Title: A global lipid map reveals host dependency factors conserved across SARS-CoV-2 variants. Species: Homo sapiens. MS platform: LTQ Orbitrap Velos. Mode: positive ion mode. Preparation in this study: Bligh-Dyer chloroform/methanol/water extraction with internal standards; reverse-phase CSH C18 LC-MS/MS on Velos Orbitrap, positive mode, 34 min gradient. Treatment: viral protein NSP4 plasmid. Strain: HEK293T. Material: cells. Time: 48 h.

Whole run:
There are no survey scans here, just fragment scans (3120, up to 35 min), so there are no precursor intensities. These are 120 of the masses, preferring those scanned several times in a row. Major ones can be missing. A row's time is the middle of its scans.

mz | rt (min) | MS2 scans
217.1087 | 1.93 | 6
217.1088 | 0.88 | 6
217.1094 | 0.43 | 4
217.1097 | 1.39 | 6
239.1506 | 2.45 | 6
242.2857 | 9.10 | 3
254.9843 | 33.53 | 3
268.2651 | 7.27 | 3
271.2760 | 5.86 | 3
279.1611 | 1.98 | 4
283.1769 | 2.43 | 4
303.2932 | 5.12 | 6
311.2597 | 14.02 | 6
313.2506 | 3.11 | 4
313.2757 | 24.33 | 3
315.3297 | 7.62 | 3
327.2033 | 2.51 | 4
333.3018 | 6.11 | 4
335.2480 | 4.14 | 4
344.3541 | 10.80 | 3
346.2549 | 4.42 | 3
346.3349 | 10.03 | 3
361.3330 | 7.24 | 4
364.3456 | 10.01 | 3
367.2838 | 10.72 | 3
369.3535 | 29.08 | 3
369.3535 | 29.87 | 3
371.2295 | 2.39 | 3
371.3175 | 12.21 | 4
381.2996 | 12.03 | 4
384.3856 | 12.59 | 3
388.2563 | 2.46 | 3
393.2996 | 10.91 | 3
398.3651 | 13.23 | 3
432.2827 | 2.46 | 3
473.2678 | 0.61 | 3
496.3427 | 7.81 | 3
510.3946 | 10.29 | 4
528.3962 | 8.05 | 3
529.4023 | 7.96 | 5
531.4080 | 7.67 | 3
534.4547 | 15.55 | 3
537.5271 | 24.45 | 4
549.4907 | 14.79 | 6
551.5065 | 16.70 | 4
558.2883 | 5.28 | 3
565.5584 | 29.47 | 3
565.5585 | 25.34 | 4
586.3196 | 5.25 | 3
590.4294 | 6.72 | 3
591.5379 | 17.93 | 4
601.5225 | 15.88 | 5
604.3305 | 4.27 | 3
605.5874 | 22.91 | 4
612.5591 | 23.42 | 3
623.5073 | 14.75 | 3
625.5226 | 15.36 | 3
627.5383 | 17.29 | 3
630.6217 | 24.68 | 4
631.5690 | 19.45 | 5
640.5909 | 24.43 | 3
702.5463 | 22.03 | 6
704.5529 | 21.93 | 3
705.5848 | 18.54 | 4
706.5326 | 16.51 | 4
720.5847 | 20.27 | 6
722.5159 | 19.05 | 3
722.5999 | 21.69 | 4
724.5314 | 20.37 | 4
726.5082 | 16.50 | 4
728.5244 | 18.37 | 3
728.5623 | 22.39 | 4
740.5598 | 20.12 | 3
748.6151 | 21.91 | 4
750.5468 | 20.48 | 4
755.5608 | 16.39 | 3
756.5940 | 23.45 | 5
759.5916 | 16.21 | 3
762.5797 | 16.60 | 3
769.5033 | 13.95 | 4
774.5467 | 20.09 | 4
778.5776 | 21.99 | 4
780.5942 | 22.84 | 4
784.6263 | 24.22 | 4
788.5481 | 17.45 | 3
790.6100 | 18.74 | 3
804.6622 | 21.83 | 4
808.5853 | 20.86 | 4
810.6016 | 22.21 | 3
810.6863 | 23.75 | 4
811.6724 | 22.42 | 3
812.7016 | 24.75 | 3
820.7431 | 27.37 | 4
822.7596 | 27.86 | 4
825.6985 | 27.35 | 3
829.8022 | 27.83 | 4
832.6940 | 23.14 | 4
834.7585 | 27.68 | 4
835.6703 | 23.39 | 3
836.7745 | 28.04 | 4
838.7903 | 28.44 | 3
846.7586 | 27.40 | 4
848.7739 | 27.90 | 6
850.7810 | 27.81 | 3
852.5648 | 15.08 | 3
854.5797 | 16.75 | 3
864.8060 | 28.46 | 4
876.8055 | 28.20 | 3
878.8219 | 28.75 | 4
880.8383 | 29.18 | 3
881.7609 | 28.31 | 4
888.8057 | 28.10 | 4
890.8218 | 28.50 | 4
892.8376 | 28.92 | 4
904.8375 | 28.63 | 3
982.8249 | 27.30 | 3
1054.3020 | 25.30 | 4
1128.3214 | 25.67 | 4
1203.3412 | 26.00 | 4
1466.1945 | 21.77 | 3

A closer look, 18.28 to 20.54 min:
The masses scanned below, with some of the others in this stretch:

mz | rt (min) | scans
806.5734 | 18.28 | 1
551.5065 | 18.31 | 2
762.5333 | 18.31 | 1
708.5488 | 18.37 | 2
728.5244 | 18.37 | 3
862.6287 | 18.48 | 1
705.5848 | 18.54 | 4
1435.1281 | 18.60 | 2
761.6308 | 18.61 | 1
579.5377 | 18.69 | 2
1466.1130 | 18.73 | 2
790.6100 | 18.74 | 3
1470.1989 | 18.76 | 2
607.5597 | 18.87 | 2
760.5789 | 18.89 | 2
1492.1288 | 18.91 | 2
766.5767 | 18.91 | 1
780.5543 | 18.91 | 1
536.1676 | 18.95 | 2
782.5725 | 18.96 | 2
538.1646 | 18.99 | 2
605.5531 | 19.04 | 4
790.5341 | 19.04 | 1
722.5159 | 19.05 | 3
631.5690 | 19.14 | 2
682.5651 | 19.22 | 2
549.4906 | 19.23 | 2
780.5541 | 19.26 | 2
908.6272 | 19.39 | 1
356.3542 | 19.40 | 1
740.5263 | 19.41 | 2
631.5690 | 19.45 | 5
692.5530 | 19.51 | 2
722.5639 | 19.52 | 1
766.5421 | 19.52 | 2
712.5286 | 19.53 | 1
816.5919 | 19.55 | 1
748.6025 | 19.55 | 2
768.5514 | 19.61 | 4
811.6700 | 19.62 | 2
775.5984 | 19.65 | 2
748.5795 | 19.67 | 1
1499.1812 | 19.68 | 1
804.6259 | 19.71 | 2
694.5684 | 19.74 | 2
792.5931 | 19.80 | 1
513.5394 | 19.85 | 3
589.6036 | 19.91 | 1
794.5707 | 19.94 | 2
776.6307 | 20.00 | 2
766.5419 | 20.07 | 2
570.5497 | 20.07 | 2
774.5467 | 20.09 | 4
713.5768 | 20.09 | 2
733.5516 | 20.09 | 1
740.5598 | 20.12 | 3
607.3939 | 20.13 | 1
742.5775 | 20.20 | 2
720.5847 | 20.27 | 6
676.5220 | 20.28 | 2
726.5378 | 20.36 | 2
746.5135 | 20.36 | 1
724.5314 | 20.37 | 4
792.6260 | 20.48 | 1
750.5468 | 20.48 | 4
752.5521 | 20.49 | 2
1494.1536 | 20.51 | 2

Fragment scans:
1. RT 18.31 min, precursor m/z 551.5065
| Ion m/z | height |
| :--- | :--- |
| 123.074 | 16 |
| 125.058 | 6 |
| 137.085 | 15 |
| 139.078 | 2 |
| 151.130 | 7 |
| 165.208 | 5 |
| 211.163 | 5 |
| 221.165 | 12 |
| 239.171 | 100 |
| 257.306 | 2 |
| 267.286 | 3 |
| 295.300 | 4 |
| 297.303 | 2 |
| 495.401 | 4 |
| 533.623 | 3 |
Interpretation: The ion is C35H67O4+. This scan alone may not settle the call. Some main peaks are unassigned, so the spectrum may be mixed.

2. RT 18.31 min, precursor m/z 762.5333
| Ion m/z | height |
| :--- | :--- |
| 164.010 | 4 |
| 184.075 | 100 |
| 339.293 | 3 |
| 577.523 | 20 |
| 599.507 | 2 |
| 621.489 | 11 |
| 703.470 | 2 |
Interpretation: Likely formula C40H76NO10P ([M+H]+, ion C40H77NO10P+). Confidence 0.98. Likely class: Glycerophospholipids.
Peaks: m/z 184.075 C5H15NO4P+ | m/z 577.523 C37H69O4+ (C3H8NO6P lost) | m/z 621.489 C34H70O7P+ (C6H7NO3 lost)

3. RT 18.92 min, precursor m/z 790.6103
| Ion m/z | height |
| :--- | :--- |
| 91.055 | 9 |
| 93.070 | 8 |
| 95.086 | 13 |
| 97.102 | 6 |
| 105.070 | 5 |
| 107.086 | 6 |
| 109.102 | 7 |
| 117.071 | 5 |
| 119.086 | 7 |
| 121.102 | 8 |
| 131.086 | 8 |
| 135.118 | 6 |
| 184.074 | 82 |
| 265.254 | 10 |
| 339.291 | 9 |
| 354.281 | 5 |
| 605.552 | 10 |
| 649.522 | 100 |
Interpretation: Small ions: 135.118 C10H15+, 131.086 C10H11+, 121.102 C9H13+, 119.086 C9H11+, 109.102 C8H13+, 107.086 C8H11+, 105.070 C8H9+, 97.102 C7H13+, 95.086 C7H11+, 93.070 C7H9+, 91.055 C7H7+.

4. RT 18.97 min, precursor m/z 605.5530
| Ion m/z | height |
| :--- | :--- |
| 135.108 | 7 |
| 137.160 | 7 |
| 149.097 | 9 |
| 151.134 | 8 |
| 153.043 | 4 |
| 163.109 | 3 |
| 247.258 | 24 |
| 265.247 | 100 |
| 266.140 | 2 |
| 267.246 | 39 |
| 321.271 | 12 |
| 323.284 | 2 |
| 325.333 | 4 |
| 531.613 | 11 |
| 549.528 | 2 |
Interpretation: The ion is C39H73O4+. This scan alone may not settle the call. Some main peaks are unassigned, so the spectrum may be mixed.

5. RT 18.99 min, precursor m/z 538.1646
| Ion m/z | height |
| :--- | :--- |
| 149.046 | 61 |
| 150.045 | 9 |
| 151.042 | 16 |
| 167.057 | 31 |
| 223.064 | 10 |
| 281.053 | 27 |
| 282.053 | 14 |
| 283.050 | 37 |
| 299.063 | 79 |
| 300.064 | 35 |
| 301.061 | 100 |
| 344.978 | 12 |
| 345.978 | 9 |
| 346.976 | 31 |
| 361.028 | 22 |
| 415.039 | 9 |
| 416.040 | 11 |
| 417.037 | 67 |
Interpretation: Small ions: 149.046 C5H9O5+.

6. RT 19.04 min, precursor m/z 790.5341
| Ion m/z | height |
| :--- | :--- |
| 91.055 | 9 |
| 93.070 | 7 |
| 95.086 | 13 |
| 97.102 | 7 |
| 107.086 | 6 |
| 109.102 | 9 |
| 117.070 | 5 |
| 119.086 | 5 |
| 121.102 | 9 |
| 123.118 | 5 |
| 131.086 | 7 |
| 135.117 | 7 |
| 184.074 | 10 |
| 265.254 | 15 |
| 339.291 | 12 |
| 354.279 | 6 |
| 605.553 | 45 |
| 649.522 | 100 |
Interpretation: Small ions: 135.117 C10H15+, 131.086 C10H11+, 121.102 C9H13+, 119.086 C9H11+, 109.102 C8H13+, 107.086 C8H11+, 97.102 C7H13+, 95.086 C7H11+, 93.070 C7H9+, 91.055 C7H7+.

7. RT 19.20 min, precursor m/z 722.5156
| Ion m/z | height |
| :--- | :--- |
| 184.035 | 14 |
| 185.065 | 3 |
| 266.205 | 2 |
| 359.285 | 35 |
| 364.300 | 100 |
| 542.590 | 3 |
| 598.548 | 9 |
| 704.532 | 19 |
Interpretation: Tentatively the lipid PE 36:4 (C41H74NO8P, [M+H-H2O]+). Confidence 0.58.
Peaks: m/z 359.285 C23H37NO2+• | m/z 364.300 C19H43NO3P+

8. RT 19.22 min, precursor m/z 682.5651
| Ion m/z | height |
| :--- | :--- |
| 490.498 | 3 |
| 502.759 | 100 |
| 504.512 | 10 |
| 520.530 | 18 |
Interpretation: Likely inorganic or metal-containing ion. This scan alone may not settle the call. Confidence 0.78.

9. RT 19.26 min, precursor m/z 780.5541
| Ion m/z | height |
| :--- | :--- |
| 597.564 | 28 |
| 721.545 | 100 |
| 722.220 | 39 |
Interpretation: Likely formula C42H80NO8P ([M+Na]+, ion C42H80NNaO8P+). Confidence 0.78. Likely class: Glycerophospholipids. This scan alone may not settle the call.
Peaks: m/z 597.564 C41H73O2+ | m/z 721.545 C42H76NO6P+•

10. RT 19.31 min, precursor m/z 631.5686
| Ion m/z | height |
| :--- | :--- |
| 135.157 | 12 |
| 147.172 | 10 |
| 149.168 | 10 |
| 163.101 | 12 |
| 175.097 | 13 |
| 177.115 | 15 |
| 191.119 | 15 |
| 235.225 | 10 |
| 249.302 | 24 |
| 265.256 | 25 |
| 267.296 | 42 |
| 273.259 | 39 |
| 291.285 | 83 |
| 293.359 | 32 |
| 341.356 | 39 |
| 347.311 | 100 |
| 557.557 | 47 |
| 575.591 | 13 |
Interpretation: Ion formula probably C41H75O4+. This scan alone may not settle the call. Some main peaks are unassigned, so the spectrum may be mixed.

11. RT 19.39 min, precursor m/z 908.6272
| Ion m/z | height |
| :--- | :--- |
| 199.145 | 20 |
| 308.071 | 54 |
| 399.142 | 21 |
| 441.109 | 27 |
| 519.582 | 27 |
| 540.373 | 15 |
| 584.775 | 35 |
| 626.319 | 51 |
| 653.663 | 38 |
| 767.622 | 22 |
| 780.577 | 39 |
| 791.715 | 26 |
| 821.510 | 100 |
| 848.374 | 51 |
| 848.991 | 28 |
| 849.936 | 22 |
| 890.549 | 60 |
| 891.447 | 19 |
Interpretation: Ion formula probably C47H91NO13P+. This scan alone may not settle the call.

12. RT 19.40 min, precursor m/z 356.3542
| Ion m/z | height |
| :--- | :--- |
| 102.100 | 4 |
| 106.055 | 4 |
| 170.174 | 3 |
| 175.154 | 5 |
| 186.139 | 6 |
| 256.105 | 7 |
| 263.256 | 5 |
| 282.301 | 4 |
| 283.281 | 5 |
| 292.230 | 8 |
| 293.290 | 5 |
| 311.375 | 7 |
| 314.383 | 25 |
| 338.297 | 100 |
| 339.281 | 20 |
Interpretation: Ion formula probably C22H46NO2+. Some main peaks are unassigned, so the spectrum may be mixed.

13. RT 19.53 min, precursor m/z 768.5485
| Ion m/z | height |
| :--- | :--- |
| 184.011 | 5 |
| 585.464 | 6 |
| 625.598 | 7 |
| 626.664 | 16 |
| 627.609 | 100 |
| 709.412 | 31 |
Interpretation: The ion is C43H77NO8P+. The selected precursor is its M+2 isotope peak.

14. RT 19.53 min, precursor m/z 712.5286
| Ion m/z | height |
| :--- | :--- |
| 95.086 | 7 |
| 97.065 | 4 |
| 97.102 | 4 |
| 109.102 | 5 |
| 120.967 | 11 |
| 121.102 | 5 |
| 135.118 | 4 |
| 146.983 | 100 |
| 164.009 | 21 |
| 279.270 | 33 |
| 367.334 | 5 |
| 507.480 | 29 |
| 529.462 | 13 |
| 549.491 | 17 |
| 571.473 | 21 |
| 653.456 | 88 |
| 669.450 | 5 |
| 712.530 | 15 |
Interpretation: Probably PC O-30:1, C38H76NO7P, as [M+Na]+. Confidence 0.87.
Peaks: m/z 95.086 C7H11+ | m/z 97.065 C6H9O+ | m/z 109.102 C8H13+ | m/z 121.102 C9H13+ | m/z 135.118 C10H15+ | m/z 146.983 C2H5NaO4P+ | m/z 164.009 C2H8NNaO4P+ | m/z 279.270 C19H35O+ | m/z 507.480 C33H63O3+ | m/z 529.462 C33H62NaO3+ (C5H14NO4P lost) | m/z 549.491 C35H65O4+ | m/z 653.456 C35H67NaO7P+ (C3H9N lost) | m/z 712.530 C38H76NNaO7P+ precursor

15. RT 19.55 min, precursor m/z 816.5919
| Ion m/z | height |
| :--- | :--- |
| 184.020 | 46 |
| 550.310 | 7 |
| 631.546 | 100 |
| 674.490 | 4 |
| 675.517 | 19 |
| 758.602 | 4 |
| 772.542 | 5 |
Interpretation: Ion formula probably C48H83NO7P+. This scan alone may not settle the call. Confidence 0.74.
Peaks: m/z 631.546 C37H76O5P+ (C11H7NO2 lost) | m/z 675.517 C41H72O5P+ (C7H11NO2 lost)

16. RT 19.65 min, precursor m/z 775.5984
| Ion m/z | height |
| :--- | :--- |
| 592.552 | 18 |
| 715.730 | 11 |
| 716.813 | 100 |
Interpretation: Ion formula probably C42H84N2O8P+. Some main peaks are unassigned, so the spectrum may be mixed.

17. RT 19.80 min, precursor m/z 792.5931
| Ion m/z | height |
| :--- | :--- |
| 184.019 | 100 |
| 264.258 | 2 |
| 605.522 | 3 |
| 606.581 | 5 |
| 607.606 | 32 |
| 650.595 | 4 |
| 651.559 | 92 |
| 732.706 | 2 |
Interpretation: Ion formula probably C46H83NO7P+.

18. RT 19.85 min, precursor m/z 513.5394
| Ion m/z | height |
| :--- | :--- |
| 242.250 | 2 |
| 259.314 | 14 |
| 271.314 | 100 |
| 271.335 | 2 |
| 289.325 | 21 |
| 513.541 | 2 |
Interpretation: Likely inorganic or metal-containing ion. This scan alone may not settle the call. Confidence 0.78.

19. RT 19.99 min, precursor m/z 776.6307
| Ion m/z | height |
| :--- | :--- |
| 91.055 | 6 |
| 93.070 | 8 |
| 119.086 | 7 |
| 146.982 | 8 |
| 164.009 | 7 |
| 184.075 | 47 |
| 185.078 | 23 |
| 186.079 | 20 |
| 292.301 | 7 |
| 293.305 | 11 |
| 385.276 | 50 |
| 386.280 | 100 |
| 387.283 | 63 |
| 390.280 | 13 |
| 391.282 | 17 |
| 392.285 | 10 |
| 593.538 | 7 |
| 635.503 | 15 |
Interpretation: Small ions: 119.086 C9H11+, 93.070 C7H9+, 91.055 C7H7+.

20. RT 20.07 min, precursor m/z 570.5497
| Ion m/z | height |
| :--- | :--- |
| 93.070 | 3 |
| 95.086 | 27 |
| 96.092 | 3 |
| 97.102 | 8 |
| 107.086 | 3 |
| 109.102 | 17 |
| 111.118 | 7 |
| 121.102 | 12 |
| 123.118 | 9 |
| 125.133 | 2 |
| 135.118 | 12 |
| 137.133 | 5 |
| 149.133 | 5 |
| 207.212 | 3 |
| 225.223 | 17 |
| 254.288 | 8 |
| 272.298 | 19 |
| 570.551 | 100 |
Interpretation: Small ions: 149.133 C11H17+, 137.133 C10H17+, 135.118 C10H15+, 125.133 C9H17+, 123.118 C9H15+, 121.102 C9H13+, 111.118 C8H15+, 109.102 C8H13+, 107.086 C8H11+, 97.102 C7H13+, 95.086 C7H11+, 93.070 C7H9+.

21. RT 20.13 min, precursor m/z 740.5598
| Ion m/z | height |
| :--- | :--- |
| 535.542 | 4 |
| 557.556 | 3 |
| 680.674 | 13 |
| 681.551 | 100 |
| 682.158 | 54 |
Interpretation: Tentatively the lipid PC O-32:1 (C40H80NO7P, [M+Na]+). This scan alone may not settle the call. Confidence 0.51.
Peaks: m/z 681.551 C40H76NO5P+•

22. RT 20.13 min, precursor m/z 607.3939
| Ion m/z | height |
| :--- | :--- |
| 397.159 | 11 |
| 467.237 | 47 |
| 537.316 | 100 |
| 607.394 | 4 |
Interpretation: Likely formula C38H55O4P ([M+H]+, ion C38H56O4P+). Confidence 0.88. Likely class: Organic phosphoric acids and derivatives.
Candidates for C38H55O4P [M+H]+, with the chance of each: 0.10 CCC(C)(C)c1ccc(OP(=O)(Oc2ccccc2)Oc2ccc(C(C)(C)CC)cc2C(C)(C)CC)c(C(C)(C)CC)c1 (in silico) | 0.06 CCC(C)(C)c1ccc(OP(=O)(Oc2ccc(C(C)(C)CC)cc2)Oc2ccc(C(C)(C)CC)cc2C(C)(C)CC)cc1 (in silico) | 0.84 not listed
Peaks: m/z 397.159 C23H26O4P+ | m/z 467.237 C28H36O4P+ (C10H20 lost) | m/z 537.316 C33H46O4P+ (C5H10 lost) | m/z 607.394 C38H56O4P+ precursor

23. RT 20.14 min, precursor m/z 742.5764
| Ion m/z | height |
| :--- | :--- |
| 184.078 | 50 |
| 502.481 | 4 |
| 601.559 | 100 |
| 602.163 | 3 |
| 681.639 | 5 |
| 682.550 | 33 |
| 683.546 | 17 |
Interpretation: Ion formula probably C42H81NO7P+. This scan alone may not settle the call. Confidence 0.70.
Peaks: m/z 601.559 C40H73O3+ (C2H8NO4P lost)

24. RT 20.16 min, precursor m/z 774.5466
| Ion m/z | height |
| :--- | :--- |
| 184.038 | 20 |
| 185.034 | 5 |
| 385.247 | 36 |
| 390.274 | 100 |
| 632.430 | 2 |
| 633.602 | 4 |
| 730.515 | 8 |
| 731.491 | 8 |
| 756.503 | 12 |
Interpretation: Ion formula probably C45H77NO7P+.

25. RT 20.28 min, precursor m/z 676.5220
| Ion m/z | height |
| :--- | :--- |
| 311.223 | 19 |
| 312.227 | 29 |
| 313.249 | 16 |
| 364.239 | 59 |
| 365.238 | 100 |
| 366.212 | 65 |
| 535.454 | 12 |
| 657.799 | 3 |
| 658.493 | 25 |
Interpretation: Ion formula probably C37H73NO7P+. The selected precursor is its M+2 isotope peak.

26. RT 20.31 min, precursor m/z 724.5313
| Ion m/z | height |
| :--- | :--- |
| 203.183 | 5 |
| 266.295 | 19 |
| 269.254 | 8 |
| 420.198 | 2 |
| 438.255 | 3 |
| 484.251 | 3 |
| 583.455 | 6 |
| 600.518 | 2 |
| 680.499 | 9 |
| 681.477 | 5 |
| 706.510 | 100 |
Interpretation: Ion formula probably C41H75NO7P+. This scan alone may not settle the call. Some main peaks are unassigned, so the spectrum may be mixed.

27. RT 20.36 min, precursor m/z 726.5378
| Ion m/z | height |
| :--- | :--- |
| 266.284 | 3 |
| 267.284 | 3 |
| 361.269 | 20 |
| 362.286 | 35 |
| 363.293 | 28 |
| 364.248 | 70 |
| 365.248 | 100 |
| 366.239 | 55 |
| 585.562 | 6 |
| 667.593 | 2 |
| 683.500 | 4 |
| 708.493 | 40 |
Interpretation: Ion formula probably C41H75NO7P+. The selected precursor is its M+2 isotope peak.

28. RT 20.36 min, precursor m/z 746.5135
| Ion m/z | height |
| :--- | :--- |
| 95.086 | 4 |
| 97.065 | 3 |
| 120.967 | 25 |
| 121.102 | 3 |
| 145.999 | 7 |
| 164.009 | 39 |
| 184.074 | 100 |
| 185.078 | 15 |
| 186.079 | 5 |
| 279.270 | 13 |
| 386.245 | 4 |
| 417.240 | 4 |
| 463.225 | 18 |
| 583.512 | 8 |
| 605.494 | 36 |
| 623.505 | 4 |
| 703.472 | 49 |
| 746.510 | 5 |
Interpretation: Ion formula probably C41H74NNaO7P+. Confidence 0.72. Likely class: Glycerophospholipids.
Peaks: m/z 145.999 C2H6NNaO3P+ | m/z 164.009 C2H8NNaO4P+ | m/z 279.270 C19H35O+ | m/z 417.240 C19H39NaO6P+ | m/z 463.225 C23H37NaO6P+ | m/z 583.512 C39H67O3+ (C2H7NNaO4P lost) | m/z 703.472 C39H69NaO7P+ (C2H5N lost) | m/z 746.510 C41H74NNaO7P+ precursor

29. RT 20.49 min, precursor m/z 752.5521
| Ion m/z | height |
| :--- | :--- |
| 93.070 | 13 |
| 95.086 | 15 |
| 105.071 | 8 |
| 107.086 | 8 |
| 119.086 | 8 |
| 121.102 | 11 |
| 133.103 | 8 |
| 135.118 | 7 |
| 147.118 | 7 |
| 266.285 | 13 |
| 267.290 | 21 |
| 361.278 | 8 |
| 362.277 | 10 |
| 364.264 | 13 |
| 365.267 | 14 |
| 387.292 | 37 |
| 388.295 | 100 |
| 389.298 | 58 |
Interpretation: Small ions: 147.118 C11H15+, 135.118 C10H15+, 121.102 C9H13+, 119.086 C9H11+, 107.086 C8H11+, 105.071 C8H9+, 95.086 C7H11+, 93.070 C7H9+.

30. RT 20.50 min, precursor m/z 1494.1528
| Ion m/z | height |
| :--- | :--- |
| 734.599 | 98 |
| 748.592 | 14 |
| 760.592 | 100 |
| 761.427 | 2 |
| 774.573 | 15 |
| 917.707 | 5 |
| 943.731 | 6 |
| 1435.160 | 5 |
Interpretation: Ion formula probably C80H164N2NaO16P2+. Another ion of the same compound would help confirm this. Some main peaks are unassigned, so the spectrum may be mixed.

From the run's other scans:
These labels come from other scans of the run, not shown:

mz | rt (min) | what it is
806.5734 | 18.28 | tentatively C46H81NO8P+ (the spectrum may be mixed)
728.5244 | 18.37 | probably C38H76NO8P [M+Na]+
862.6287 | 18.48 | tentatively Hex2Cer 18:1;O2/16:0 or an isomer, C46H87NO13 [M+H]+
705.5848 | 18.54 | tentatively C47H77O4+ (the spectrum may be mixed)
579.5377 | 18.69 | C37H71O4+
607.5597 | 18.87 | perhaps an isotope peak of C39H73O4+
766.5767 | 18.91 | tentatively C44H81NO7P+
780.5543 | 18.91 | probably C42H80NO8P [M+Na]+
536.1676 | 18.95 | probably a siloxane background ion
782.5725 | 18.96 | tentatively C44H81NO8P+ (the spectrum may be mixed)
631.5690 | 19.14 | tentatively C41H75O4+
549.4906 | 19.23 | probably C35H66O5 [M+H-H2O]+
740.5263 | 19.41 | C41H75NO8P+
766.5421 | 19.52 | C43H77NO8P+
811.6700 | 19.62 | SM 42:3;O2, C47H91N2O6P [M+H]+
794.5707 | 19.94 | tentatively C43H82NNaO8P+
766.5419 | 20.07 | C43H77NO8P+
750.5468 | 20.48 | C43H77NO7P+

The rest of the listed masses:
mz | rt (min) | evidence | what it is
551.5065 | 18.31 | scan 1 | probably C35H67O4+ (the spectrum may be mixed)
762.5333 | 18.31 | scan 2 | probably C40H76NO10P [M+H]+
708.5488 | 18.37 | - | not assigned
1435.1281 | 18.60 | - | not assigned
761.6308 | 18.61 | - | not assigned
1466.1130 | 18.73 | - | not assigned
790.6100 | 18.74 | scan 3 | not assigned
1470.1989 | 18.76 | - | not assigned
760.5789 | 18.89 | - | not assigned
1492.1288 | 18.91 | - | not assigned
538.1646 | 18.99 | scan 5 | not assigned
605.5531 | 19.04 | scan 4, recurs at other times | probably C39H73O4+ (the spectrum may be mixed) (perhaps background, or a peak's tail)
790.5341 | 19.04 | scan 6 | not assigned
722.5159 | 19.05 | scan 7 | tentatively PE 36:4, C41H74NO8P [M+H-H2O]+
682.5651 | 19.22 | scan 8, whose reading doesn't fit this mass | not assigned
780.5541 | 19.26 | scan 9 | probably C42H80NO8P [M+Na]+
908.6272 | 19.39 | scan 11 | tentatively C47H91NO13P+
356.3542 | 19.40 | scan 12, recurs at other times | tentatively C22H46NO2+ (the spectrum may be mixed) (perhaps background, or a peak's tail)
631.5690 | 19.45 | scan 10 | tentatively C41H75O4+ (the spectrum may be mixed)
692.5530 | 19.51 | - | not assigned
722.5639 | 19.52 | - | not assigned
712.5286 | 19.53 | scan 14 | likely PC O-30:1, C38H76NO7P [M+Na]+
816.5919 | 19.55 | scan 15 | tentatively C48H83NO7P+
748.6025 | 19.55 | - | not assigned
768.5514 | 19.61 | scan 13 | perhaps an isotope peak of C43H77NO8P+
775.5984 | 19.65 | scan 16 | tentatively C42H84N2O8P+ (the spectrum may be mixed)
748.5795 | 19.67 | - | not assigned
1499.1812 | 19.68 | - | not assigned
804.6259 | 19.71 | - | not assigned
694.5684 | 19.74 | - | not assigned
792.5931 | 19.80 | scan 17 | tentatively C46H83NO7P+
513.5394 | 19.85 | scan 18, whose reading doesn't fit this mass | not assigned
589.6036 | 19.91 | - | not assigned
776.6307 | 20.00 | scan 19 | not assigned
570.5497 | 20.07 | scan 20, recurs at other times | not assigned (perhaps background, or a peak's tail)
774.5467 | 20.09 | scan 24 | tentatively C45H77NO7P+
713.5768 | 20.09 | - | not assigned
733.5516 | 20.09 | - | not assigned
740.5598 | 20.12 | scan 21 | tentatively PC O-32:1, C40H80NO7P [M+Na]+
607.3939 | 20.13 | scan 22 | probably C38H55O4P [M+H]+
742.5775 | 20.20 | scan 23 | tentatively C42H81NO7P+
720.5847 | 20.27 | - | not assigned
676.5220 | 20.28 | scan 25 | perhaps an isotope peak of C37H73NO7P+
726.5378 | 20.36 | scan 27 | perhaps an isotope peak of C41H75NO7P+
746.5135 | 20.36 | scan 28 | tentatively C41H74NNaO7P+
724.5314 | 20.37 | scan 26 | tentatively C41H75NO7P+ (the spectrum may be mixed)
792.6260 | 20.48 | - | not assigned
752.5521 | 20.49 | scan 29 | not assigned
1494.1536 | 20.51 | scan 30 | tentatively C80H164N2NaO16P2+ (the spectrum may be mixed)